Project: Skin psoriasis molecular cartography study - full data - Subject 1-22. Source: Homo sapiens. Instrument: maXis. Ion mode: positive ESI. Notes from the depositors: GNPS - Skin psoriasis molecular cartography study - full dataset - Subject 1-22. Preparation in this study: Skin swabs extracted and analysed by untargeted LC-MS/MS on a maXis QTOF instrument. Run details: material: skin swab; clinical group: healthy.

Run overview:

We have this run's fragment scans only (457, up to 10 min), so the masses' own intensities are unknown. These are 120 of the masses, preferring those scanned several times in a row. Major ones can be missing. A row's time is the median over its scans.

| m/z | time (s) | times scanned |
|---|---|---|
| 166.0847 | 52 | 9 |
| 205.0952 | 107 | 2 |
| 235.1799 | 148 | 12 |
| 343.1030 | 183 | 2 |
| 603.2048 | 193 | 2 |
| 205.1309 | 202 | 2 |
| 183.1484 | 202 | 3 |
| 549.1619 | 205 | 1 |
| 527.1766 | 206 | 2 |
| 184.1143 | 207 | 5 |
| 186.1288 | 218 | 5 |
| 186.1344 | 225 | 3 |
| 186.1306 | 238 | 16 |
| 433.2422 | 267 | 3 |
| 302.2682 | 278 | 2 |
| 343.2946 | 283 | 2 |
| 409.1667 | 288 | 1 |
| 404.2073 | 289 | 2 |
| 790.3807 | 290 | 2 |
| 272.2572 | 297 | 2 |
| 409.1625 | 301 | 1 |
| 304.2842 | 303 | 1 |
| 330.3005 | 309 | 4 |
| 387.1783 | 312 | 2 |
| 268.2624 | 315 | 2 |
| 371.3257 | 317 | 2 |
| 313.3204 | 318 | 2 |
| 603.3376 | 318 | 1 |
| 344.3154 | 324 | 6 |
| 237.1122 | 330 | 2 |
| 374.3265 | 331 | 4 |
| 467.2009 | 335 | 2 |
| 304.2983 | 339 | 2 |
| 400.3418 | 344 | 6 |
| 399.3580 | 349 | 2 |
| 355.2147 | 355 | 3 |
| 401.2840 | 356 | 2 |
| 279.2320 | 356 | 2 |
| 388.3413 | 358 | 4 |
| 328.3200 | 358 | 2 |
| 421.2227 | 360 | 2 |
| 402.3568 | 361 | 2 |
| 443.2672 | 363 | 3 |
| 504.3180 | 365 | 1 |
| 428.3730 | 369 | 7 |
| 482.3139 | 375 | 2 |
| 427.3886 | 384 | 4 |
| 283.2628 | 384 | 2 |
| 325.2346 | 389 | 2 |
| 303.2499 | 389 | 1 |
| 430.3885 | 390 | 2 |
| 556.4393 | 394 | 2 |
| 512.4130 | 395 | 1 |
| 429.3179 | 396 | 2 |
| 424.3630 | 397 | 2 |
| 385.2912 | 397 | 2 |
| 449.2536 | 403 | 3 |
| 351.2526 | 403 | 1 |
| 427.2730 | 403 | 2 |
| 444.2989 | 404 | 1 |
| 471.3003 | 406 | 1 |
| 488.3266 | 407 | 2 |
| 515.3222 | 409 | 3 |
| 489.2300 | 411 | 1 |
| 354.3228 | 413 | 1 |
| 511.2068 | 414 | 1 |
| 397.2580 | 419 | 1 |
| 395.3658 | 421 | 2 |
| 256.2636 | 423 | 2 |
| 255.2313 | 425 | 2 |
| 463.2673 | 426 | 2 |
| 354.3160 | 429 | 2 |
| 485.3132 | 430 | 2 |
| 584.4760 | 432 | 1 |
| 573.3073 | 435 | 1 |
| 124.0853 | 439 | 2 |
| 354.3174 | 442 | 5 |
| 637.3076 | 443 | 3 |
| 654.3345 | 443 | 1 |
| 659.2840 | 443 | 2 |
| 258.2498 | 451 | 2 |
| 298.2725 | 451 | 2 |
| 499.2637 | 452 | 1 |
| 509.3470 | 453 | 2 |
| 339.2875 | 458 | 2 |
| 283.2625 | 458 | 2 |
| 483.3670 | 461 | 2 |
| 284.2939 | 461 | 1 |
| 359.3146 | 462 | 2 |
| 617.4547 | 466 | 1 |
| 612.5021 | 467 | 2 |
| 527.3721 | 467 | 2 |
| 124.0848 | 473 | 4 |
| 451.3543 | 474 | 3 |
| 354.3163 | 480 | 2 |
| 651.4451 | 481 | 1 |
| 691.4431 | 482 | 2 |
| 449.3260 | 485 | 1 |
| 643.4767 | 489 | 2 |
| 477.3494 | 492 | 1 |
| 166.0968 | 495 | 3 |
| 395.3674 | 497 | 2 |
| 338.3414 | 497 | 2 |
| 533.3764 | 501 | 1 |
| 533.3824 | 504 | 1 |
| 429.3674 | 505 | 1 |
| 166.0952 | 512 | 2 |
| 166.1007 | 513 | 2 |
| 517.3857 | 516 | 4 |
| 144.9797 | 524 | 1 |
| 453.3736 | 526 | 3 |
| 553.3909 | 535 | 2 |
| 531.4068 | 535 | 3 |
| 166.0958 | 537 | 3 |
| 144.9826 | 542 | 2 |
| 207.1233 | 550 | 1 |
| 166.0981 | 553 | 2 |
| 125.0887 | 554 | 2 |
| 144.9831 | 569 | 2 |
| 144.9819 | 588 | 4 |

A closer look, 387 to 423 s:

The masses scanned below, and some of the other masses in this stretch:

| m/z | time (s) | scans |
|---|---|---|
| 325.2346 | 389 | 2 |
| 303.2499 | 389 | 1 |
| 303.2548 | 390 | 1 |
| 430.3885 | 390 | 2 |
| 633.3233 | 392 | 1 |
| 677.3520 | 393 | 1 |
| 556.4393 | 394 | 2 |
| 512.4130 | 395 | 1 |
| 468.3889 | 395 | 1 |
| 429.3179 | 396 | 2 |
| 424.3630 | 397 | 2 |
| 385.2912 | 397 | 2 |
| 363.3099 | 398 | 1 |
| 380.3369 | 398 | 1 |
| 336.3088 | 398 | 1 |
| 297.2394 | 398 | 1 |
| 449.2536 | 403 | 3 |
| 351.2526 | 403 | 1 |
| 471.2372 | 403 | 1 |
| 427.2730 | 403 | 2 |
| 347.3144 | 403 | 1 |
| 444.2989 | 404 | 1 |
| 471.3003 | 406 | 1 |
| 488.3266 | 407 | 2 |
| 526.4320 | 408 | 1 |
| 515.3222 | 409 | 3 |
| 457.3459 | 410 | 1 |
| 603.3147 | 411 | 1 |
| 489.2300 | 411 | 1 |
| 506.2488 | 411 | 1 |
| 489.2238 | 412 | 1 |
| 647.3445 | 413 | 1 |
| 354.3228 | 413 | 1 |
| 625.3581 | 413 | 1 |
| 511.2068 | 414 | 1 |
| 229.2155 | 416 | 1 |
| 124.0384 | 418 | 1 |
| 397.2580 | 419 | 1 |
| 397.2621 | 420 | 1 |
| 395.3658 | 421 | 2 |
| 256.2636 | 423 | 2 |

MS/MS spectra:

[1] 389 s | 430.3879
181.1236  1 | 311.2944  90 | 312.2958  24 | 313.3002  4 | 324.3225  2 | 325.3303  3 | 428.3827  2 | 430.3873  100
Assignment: Tentatively bis(2-hydroxyethyl)-methyl-(2-octadecanoyloxyethyl)azanium, CCCCCCCCCCCCCCCCCC(=O)OCC[N+](C)(CCO)CCO or a related isomer (C25H52NO4, [M]+).
Assigned peaks:
  430.3873: precursor
  311.2944: C20H39O2+ (C5H13NO2 lost)

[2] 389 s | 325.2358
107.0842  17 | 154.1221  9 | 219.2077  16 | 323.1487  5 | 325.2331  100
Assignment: Likely formula C17H34O4 ([M+Na]+, ion C17H34NaO4+). This scan alone may not settle the call.

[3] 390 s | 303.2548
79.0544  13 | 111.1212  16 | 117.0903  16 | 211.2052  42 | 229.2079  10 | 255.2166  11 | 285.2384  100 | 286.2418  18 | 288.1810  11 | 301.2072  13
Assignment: Comes out with scan 2, and together they fit one molecule, C17H34O4, as [M+Na]+ there and [M+H]+ here. That would make the ion C17H35O4+.

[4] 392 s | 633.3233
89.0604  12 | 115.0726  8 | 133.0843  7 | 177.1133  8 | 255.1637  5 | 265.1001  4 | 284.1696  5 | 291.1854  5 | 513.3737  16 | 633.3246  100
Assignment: By mass alone: 89.0604 C4H9O2+. No formula scored well. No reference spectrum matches.

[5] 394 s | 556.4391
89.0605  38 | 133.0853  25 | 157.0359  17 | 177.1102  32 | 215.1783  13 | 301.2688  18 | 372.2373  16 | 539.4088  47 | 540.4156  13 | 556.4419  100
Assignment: Ion formula probably C28H62NO9+.

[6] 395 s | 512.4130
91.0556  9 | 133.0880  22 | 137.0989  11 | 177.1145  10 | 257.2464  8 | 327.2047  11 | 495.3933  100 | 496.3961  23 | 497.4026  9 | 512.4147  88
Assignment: Ion formula C26H58NO8+; adduct and structure open.

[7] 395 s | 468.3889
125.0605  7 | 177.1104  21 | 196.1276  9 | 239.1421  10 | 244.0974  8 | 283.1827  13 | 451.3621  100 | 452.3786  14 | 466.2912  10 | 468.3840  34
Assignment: Likely formula C24H50O7 ([M+NH4]+, ion C24H54NO7+). This scan alone may not settle the call.
Assigned peaks:
  468.3840: precursor
  451.3621: C24H51O7+ (NH3 lost)
  125.0605: C7H9O2+
Chance of each structure for C24H50O7 [M+NH4]+:
  Hexaethylene glycol monododecyl ether, CCCCCCCCCCCCOCCOCCOCCOCCOCCOCCO (0.24)
  something else (0.76)

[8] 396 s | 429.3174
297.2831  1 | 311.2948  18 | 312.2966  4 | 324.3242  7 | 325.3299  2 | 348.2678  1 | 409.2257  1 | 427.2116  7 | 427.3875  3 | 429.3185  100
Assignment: Ion formula probably C24H45O6+. This scan alone may not settle the call.

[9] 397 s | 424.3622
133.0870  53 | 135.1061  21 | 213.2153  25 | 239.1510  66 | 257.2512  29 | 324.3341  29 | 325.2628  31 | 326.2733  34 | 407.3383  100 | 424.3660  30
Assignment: Likely Laureth-5, CCCCCCCCCCCCOCCOCCOCCOCCOCCO or a close isomer (C22H46O6, [M+NH4]+).

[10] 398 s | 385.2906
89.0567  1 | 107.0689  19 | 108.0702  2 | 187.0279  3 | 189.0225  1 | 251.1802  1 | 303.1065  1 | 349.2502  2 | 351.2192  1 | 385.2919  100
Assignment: Likely 3,6,9,12-Tetraoxatetracosan-1-ol, CCCCCCCCCCCCOCCOCCOCCOCCO or a close isomer (C20H42O5, [M+Na]+). Class: Organooxygen compounds. This ion alone may not settle the call.
Assigned peaks:
  385.2919: precursor
  107.0689: C4H11O3+

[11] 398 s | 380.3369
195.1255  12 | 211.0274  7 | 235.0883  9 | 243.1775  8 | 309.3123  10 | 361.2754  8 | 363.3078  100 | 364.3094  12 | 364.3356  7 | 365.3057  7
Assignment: Elutes with scan 10, and together they fit one molecule, C20H42O5, as [M+Na]+ there and [M+NH4]+ here. Tentatively 3,6,9,12-Tetraoxatetracosan-1-ol, CCCCCCCCCCCCOCCOCCOCCOCCO or a related isomer (C20H42O5, [M+NH4]+).
Assigned peaks:
  363.3078: C20H43O5+ (NH3 lost)

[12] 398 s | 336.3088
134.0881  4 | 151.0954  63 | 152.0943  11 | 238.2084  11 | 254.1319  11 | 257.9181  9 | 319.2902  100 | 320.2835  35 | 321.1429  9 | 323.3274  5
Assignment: Ion formula probably C18H42NO4+. This scan alone may not settle the call. Much of the strong signal is not assigned to this ion.

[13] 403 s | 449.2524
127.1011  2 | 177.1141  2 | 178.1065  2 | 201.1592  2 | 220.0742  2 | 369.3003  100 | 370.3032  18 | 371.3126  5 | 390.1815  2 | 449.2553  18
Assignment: Ion formula probably C20H42NaO7S+. This scan alone may not settle the call.

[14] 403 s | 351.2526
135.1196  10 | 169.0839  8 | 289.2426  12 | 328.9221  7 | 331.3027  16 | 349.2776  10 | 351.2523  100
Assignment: Ion formula probably C19H36NaO4+. This ion alone may not settle the call.

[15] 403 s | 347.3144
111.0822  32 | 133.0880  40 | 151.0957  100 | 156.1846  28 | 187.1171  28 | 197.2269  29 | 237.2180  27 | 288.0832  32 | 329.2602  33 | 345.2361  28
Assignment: Ion formula C20H43O4+; adduct and structure open. This scan alone may not settle the call. Much of the strong signal is not assigned to this ion.

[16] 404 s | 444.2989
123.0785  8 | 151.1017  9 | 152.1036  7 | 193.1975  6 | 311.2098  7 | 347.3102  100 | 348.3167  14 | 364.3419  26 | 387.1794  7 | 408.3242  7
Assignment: Ion formula C20H46NO7S+; adduct and structure open. This ion alone may not settle the call. Much of the strong signal is not assigned to this ion.

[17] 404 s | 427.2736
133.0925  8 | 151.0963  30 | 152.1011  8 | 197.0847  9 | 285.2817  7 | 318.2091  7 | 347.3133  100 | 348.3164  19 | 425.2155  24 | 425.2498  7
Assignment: Tentatively 2-[2-(2-tetradecoxyethoxy)ethoxy]ethyl hydrogen sulfate, CCCCCCCCCCCCCCOCCOCCOCCOS(=O)(=O)O or a related isomer (C20H42O7S, [M+H]+). This scan alone may not settle the call.
Assigned peaks:
  347.3133: C20H43O4+ (SO3 lost)
  197.0847: C7H17O4S+
  151.0963: C6H15O4+

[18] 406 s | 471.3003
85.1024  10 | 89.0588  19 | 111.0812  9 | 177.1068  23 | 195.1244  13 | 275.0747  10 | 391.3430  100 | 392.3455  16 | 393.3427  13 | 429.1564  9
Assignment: Ion formula probably C22H47O8S+. This scan alone may not settle the call.
Assigned peaks:
  391.3430: C22H47O5+ (SO3 lost)
  111.0812: C7H11O+
  89.0588: C4H9O2+
Chance of each structure for C22H46O8S [M+H]+:
  CCCCCCCCCCCCCCOCCOCCOCCOCCOS(=O)(=O)O (0.27)
  CCCCCCCCCCCCOCCOCCOCCOCC(CC)OS(=O)(=O)O (0.09)
  CCCCCCCCCCOCCCOCCCOCCCOCCCOS(=O)(=O)O (0.04)
  something else (0.60)

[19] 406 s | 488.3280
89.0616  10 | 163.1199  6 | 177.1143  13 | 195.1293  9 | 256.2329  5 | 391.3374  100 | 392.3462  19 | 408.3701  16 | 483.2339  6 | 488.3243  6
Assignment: Ion formula probably C22H50NO8S+. This scan alone may not settle the call. Much of the strong signal is not assigned to this ion.

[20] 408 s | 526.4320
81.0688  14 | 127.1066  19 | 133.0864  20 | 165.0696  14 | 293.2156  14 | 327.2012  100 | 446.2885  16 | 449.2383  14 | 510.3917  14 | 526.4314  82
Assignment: Likely formula C27H56O8 ([M+NH4]+, ion C27H60NO8+). Class: Organooxygen compounds. This scan alone may not settle the call.
Assigned peaks:
  526.4314: precursor
  327.2012: C14H31O8+ (C13H29N lost)
  81.0688: C6H9+
Chance of each structure for C27H56O8 [M+NH4]+:
  CCCCCCCCCCCCCOCCOCCOCCOCCOCCOCCOCCO (0.18)
  CC(C)CCCCCCCCCCOCCOCCOCCOCCOCCOCCOCCO (0.13)
  something else (0.69)

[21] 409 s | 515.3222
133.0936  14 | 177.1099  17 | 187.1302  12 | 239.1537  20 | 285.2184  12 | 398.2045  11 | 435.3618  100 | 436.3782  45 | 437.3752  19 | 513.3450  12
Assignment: Ion formula probably C24H51O9S+. This scan alone may not settle the call. Much of the strong signal is not assigned to this ion.

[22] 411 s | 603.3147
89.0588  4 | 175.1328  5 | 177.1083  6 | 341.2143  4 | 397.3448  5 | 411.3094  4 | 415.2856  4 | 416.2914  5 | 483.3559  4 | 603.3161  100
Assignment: By mass alone: 89.0588 C4H9O2+. No formula scored well. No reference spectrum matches.

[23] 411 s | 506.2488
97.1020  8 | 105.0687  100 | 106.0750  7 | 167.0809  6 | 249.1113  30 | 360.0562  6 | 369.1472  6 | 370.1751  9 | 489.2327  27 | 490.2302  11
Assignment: Likely formula C30H32O6 ([M+NH4]+, ion C30H36NO6+). This scan alone may not settle the call.
Assigned peaks:
  249.1113: C14H17O4+
  105.0687: C8H9+
  97.1020: C7H13+
Chance of each structure for C30H32O6 [M+NH4]+:
  Cc1ccc(C2OCC(C3OC(c4ccc(C)cc4)OC4COC(c5ccc(C)cc5)OC43)O2)cc1 (0.16)
  something else (0.84)

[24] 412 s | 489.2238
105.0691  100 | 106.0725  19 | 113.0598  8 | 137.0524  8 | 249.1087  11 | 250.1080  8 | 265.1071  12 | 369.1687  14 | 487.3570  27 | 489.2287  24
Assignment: Elutes with scan 23, and the two masses fit one molecule, C30H32O6, as [M+NH4]+ there and [M+H]+ here. That would make the ion C30H33O6+.
Assigned peaks:
  489.2287: precursor
  369.1687: C22H25O5+ (C8H8O lost)
  265.1071: C14H17O5+
  113.0598: C6H9O2+
  105.0691: C8H9+

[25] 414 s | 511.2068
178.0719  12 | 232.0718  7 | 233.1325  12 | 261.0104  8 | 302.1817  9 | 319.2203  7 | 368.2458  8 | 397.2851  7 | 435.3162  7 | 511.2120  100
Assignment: Appears at about the same time as scan 23, and the two masses fit one molecule, C30H32O6, as [M+NH4]+ there and [M+Na]+ here. So this ion is probably C30H32NaO6+.

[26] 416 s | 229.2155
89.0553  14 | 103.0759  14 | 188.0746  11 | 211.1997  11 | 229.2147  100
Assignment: Likely formula C14H28O2 ([M+H]+, ion C14H29O2+).

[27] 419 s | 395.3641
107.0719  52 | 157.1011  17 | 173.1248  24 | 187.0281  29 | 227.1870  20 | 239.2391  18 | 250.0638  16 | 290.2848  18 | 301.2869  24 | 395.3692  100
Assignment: Ion formula probably C29H47+. This scan alone may not settle the call. Much of the strong signal is not assigned to this ion.

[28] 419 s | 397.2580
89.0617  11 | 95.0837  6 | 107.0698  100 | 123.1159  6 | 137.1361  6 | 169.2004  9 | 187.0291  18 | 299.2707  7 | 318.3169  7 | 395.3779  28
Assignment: Likely formula C19H40O6S ([M+H]+, ion C19H41O6S+). This scan alone may not settle the call.
Assigned peaks:
  123.1159: C9H15+
  107.0698: C4H11O3+
Chance of each structure for C19H40O6S [M+H]+:
  2-(2-pentadecoxyethoxy)ethyl hydrogen sulfate, CCCCCCCCCCCCCCCOCCOCCOS(=O)(=O)O (0.43)
  something else (0.57)

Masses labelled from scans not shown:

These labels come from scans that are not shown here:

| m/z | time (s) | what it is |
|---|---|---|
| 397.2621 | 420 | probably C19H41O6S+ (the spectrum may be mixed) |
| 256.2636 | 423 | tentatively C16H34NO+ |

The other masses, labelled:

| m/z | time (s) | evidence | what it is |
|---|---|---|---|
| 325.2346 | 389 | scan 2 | probably C17H34O4 [M+Na]+ |
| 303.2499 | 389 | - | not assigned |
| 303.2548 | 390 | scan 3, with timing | probably [M+H]+ of the molecule that gives 325.2346 (C17H34O4) |
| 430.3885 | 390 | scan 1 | tentatively bis(2-hydroxyethyl)-methyl-(2-octadecanoyloxyethyl)azanium or an isomer, C25H52NO4 [M]+, usually a lab contaminant |
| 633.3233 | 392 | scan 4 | not assigned |
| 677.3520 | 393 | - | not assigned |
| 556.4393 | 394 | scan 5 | tentatively C28H62NO9+, in a PEG-type series, so probably a contaminant |
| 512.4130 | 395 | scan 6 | probably C26H58NO8+, in a PEG-type series, so probably a contaminant |
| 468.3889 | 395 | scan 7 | probably C24H50O7 [M+NH4]+, in a PEG-type series, so probably a contaminant |
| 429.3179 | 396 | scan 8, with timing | tentatively C24H45O6+, though it may just be [M+Na]+ of the molecule that gives 424.3630 (likely Laureth-5 or an isomer), usually a lab contaminant |
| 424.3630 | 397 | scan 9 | likely Laureth-5 or an isomer, C22H46O6 [M+NH4]+, usually a lab contaminant |
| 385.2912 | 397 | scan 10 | likely 3,6,9,12-Tetraoxatetracosan-1-ol or an isomer, C20H42O5 [M+Na]+, usually a lab contaminant |
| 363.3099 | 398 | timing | probably [M+H]+ of the molecule that gives 385.2912 (likely 3,6,9,12-Tetraoxatetracosan-1-ol or an isomer), usually a lab contaminant |
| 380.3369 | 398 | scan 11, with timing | probably [M+NH4]+ of the molecule that gives 385.2912 (likely 3,6,9,12-Tetraoxatetracosan-1-ol or an isomer), usually a lab contaminant |
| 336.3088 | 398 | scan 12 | tentatively C18H42NO4+ (the spectrum may be mixed), in a PEG-type series, so probably a contaminant |
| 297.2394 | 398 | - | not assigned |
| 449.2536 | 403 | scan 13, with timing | probably [M+Na]+ of the molecule that gives 427.2730 (C20H42O7S), usually a lab contaminant |
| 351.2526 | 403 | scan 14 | tentatively C19H36NaO4+ |
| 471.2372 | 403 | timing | probably [M+2Na-H]+ of the molecule that gives 427.2730 (C20H42O7S), usually a lab contaminant |
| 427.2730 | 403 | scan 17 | tentatively 2-[2-(2-tetradecoxyethoxy)ethoxy]ethyl hydrogen sulfate or an isomer, C20H42O7S [M+H]+, usually a lab contaminant |
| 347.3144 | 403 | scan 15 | probably C20H43O4+ (the spectrum may be mixed) |
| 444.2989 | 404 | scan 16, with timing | probably [M+NH4]+ of the molecule that gives 427.2730 (C20H42O7S), usually a lab contaminant |
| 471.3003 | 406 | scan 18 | tentatively C22H47O8S+ |
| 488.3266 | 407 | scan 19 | tentatively C22H50NO8S+ (the spectrum may be mixed) |
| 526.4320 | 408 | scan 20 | probably C27H56O8 [M+NH4]+ |
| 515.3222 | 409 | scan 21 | tentatively C24H51O9S+ (the spectrum may be mixed) |
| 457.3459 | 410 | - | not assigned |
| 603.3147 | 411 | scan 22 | not assigned |
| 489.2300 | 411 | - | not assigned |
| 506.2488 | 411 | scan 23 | probably C30H32O6 [M+NH4]+ |
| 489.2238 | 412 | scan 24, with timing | probably [M+H]+ of the molecule that gives 506.2488 (C30H32O6) |
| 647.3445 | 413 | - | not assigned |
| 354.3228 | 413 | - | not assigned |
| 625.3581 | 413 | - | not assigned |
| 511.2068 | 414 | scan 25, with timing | probably [M+Na]+ of the molecule that gives 506.2488 (C30H32O6) |
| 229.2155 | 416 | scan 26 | probably C14H28O2 [M+H]+ |
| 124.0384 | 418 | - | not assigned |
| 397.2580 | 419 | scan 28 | probably C19H40O6S [M+H]+ |
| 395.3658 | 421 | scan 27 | tentatively C29H47+ (the spectrum may be mixed) |

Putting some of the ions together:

- At 389 s, 2 masses probably come from one molecule, C17H34O4: 325.2346 [M+Na]+ and 303.2548 [M+H]+.
- At 397 s, 3 masses probably come from one molecule, likely 3,6,9,12-Tetraoxatetracosan-1-ol or an isomer (C20H42O5), usually a lab contaminant: 385.2912 [M+Na]+, 363.3099 [M+H]+ and 380.3369 [M+NH4]+.
- At 403 s, 4 masses probably come from one molecule, tentatively 2-[2-(2-tetradecoxyethoxy)ethoxy]ethyl hydrogen sulfate or an isomer (C20H42O7S), usually a lab contaminant: 427.2730 [M+H]+, 449.2536 [M+Na]+, 444.2989 [M+NH4]+ and 471.2372 [M+2Na-H]+.
- At 411 s, 3 masses probably come from one molecule, C30H32O6: 506.2488 [M+NH4]+, 489.2238 [M+H]+ and 511.2068 [M+Na]+.